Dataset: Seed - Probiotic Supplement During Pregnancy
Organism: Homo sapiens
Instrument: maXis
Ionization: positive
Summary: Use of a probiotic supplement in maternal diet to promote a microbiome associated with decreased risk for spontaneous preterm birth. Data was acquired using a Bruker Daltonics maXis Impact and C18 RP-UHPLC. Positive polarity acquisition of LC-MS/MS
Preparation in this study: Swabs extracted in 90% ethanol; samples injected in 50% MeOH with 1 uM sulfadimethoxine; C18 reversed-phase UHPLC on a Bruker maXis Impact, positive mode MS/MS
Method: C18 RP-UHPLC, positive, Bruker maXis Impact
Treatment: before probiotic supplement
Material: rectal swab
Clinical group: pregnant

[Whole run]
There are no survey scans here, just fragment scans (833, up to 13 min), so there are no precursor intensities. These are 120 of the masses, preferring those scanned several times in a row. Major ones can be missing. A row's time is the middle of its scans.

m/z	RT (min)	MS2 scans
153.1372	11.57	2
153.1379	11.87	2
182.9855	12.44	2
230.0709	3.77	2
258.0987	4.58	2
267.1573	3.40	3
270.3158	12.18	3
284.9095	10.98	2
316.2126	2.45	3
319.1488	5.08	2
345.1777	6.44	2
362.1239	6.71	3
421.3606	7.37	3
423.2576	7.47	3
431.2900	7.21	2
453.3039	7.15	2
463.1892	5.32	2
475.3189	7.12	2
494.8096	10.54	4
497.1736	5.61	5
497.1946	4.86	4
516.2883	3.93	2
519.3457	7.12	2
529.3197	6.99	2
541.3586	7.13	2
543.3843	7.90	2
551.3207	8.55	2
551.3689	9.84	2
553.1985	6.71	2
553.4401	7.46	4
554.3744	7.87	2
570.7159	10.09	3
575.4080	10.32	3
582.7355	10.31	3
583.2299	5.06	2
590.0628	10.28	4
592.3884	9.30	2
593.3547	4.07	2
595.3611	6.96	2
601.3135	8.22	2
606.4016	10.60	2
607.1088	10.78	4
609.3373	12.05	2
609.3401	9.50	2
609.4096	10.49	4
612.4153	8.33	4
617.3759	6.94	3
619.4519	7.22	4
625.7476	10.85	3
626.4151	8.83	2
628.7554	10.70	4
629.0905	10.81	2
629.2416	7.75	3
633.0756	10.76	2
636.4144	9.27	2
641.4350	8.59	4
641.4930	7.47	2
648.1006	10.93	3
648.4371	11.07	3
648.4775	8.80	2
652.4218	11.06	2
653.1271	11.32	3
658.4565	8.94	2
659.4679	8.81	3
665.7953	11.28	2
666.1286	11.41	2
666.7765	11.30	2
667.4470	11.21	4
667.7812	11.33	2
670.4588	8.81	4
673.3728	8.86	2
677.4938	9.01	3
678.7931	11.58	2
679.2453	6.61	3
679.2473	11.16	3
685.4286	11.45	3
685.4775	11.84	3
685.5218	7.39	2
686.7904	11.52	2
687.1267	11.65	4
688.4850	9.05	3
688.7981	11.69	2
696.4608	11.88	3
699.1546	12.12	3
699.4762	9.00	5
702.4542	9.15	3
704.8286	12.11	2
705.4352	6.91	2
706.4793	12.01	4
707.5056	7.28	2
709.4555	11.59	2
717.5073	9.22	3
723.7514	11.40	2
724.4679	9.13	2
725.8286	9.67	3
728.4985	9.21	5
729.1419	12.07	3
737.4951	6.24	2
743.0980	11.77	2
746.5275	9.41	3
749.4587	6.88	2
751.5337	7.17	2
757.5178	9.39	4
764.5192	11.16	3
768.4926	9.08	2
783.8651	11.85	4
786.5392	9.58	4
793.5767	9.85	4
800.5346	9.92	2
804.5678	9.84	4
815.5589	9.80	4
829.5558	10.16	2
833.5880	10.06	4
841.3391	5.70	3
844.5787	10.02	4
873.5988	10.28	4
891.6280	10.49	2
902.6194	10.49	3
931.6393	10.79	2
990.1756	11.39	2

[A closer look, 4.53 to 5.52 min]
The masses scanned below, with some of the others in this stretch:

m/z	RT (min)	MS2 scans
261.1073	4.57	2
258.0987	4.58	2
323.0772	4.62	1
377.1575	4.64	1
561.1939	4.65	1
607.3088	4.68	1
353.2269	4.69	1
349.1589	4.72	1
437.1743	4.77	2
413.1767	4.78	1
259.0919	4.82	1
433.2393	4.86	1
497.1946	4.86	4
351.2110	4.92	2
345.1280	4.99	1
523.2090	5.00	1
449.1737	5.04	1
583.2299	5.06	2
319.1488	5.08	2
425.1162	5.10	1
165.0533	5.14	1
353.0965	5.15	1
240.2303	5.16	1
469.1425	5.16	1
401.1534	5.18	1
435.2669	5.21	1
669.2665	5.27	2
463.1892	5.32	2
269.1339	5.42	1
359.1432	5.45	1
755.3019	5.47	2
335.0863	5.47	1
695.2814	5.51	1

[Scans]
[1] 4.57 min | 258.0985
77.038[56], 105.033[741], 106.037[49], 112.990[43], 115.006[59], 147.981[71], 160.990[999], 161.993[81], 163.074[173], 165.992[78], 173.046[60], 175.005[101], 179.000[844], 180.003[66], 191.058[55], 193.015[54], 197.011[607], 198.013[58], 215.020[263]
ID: Likely metal adduct ion.

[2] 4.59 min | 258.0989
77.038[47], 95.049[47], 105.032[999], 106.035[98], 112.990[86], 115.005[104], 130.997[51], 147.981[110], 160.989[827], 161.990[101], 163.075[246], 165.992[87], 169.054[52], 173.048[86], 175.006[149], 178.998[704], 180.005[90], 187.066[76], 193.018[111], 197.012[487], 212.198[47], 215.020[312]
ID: Likely metal adduct ion.

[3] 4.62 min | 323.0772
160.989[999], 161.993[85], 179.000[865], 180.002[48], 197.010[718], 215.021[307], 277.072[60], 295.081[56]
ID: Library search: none. Tentative formulas, best first: C9H16N4O7P+, score 0.15.

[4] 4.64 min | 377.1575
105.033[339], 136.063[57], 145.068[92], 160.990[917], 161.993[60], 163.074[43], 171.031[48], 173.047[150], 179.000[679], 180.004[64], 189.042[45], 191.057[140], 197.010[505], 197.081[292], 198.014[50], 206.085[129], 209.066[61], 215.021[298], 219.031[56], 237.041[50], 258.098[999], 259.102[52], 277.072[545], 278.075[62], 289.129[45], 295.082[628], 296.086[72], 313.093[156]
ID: Likely metal adduct ion.

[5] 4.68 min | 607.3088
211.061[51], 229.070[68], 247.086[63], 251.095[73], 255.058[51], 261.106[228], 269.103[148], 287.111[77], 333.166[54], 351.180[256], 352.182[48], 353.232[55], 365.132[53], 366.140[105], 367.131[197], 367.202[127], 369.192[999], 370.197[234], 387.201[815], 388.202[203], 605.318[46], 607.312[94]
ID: Tentatively Cholic acid glucuronide, CC(CCC(=O)O)C1CCC2C3C(O)CC4CC(OC5OC(C(=O)O)C(O)C(O)C5O)CCC4(C)C3CC(O)C12C or a related isomer (C30H48O11, [M+Na]+). This ion alone may not settle the call.
Peak formulas, by exact mass:
  607.312: C30H48NaO11+ precursor
  251.095: C13H15O5+
  211.061: C10H11O5+

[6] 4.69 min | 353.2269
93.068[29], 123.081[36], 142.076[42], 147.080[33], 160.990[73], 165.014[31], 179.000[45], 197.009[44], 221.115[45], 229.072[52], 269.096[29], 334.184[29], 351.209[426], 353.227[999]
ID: Best ion formula, uncertain: C18H34NaO5+. A better scan would help confirm this.

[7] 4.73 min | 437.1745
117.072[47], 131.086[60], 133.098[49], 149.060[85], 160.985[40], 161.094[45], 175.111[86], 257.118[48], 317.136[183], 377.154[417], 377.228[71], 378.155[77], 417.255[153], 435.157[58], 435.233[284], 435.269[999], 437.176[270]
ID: Best ion formula, uncertain: C20H30NaO9+. A better scan would help confirm this. Some main peaks are unassigned, so the spectrum may be mixed.

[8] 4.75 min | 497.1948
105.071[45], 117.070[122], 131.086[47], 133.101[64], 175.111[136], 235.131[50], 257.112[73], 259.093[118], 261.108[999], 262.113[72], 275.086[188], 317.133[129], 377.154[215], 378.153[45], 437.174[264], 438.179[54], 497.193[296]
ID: Likely metal adduct ion.

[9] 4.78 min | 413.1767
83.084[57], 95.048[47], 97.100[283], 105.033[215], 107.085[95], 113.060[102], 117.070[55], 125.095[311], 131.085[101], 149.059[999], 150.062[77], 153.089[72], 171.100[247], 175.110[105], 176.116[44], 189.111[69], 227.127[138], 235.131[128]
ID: Best ion formula, uncertain: C20H29O9+. A better scan would help confirm this.
Peak formulas, by exact mass:
  235.131: C14H19O3+ loss of C6H10O6
  227.127: C12H19O4+ loss of C8H10O5
  189.111: C9H17O4+
  175.110: C12H15O+
  171.100: C9H15O3+
  149.059: C9H9O2+
  131.085: C10H11+
  125.095: C8H13O+
  117.070: C9H9+
  113.060: C6H9O2+
  107.085: C8H11+
  105.033: C7H5O+
  97.100: C7H13+
  95.048: C6H7O+
  83.084: C6H11+

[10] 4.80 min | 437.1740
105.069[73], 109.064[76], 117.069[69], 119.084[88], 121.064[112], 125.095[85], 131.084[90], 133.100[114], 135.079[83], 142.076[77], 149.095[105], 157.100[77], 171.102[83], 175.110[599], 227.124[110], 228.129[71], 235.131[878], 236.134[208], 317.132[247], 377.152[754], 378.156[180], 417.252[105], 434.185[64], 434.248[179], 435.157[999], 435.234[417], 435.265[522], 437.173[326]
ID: Best ion formula, uncertain: C20H30NaO9+. A better scan would help confirm this. Some main peaks are unassigned, so the spectrum may be mixed.

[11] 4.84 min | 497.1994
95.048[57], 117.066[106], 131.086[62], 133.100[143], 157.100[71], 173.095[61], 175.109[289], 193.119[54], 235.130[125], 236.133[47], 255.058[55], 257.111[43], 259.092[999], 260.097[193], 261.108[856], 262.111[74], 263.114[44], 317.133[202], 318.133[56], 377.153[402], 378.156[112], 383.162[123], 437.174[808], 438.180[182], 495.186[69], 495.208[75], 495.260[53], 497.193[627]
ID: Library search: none. No formula scored well. Mass differences fit C2H4O2 to 437.174, C6H12O6 to 317.133.

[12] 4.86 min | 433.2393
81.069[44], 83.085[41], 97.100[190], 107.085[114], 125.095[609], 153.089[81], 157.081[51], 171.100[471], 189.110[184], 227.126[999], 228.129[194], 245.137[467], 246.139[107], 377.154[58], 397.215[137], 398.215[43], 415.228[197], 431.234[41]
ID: Best ion formula, uncertain: C21H37O9+.
Peak formulas, by exact mass:
  245.137: C12H21O5+ loss of C9H16O4
  227.126: C12H19O4+
  171.100: C9H15O3+
  125.095: C8H13O+
  107.085: C8H11+
  97.100: C7H13+
  83.085: C6H11+
  81.069: C6H9+

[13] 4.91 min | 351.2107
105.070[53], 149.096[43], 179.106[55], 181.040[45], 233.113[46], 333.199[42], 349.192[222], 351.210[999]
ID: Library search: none. Tentative formulas, best first: C19H31N2O2S+, score 0.63. If right, neutral C19H30N2O2S, [M+H]+. If C19H31N2O2S+: assigned product ions: 333.199 C19H29N2OS+, 233.113 C13H17N2S+, 179.106 C11H15O2+, 149.096 C10H13O+, 105.070 C8H9+. Mass differences fit H2O to 333.199.

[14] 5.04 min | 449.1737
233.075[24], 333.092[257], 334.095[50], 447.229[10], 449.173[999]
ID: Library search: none. Tentative formulas, best first: C23H30O7P+, score 0.12.

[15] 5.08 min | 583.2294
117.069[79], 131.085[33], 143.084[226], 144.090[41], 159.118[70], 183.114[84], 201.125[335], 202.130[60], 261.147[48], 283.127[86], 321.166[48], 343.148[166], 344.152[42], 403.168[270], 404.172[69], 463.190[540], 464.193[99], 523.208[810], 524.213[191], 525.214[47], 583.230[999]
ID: Best ion formula, uncertain: C26H40NaO13+.

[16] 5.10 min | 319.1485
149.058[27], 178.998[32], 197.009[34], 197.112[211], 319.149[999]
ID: Composition C16H24NaO5+; not identified further. A better scan would help confirm this.

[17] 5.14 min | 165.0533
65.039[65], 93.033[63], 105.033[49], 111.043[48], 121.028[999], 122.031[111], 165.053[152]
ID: Best ion formula, uncertain: C9H9O3+. A better scan would help confirm this.
Peak formulas, by exact mass:
  165.053: C9H9O3+ precursor
  121.028: C7H5O2+ loss of C2H4O
  111.043: C6H7O2+ loss of C3H2O
  105.033: C7H5O+ loss of C2H4O2
  93.033: C6H5O+ loss of C3H4O2
  65.039: C5H5+ loss of C4H4O3

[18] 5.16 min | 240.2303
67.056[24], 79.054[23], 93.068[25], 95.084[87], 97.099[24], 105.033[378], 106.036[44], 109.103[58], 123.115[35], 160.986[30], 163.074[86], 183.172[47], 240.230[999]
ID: Best ion formula, uncertain: C15H30NO+. A better scan would help confirm this.

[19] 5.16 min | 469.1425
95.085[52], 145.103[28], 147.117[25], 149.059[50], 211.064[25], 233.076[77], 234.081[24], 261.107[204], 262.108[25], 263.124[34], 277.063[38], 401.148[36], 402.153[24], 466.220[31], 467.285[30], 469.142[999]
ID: Best ion formula, uncertain: C23H26NaO9+. This ion alone may not settle the call.
Peak formulas, by exact mass:
  469.142: C23H26NaO9+ precursor
  263.124: C13H20NaO4+
  261.107: C13H18NaO4+
  145.103: C11H13+

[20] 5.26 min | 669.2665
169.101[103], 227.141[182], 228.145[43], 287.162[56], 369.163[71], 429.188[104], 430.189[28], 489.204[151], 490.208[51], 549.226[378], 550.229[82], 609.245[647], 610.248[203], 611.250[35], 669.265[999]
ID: Best ion formula, uncertain: C30H46NaO15+. A better scan would help confirm this.

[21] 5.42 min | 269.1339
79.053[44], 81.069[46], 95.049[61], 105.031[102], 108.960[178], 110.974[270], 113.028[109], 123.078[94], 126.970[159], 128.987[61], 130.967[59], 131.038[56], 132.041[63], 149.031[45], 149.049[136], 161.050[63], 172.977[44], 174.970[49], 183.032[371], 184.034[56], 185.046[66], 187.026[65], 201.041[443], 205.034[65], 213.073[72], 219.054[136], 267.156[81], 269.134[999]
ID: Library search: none. No formula scored well. Mass differences fit C4H8 to 213.073, C6H10O4 to 123.078.

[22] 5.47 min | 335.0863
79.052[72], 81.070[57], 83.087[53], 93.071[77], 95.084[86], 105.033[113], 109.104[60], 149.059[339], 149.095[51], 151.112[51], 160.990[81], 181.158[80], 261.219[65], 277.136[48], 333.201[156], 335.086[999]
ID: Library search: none. No formula scored well. By mass alone: 93.071 C7H9+, 83.087 C6H11+.

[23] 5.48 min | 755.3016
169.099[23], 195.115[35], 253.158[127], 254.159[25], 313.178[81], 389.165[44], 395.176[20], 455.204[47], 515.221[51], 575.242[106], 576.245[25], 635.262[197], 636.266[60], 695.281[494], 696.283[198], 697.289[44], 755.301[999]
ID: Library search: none. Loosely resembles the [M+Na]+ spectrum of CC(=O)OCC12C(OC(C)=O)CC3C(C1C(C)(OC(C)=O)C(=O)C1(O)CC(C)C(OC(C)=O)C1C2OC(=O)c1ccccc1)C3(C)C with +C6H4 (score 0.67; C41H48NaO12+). No formula scored well. Mass differences fit C2H4O2 to 695.281, C6H12O6 to 575.242.

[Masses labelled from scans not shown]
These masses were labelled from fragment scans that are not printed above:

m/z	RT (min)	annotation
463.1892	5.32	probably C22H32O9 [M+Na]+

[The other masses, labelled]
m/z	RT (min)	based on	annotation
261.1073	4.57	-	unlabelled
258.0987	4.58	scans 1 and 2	probably a metal adduct ion
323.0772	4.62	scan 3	unlabelled
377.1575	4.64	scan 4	probably a metal adduct ion
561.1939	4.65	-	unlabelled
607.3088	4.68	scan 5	tentatively Cholic acid glucuronide or an isomer, C30H48O11 [M+Na]+
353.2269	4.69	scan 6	tentatively C18H34NaO5+
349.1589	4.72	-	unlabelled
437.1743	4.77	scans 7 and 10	tentatively C20H30NaO9+ (the spectrum may be mixed)
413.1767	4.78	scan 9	tentatively C20H29O9+
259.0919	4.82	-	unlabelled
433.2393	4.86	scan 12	tentatively C21H37O9+
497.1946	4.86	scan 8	probably a metal adduct ion
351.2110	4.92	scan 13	unlabelled
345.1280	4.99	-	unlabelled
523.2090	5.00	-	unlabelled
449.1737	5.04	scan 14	unlabelled
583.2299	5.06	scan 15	tentatively C26H40NaO13+
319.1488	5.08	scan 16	probably C16H24NaO5+
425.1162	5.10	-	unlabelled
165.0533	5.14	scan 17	tentatively C9H9O3+
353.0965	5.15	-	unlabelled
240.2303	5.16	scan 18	tentatively C15H30NO+
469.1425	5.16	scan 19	tentatively C23H26NaO9+
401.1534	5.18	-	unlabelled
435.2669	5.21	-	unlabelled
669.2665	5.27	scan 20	tentatively C30H46NaO15+
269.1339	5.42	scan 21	unlabelled
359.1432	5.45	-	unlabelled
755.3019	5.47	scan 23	unlabelled
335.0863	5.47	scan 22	unlabelled
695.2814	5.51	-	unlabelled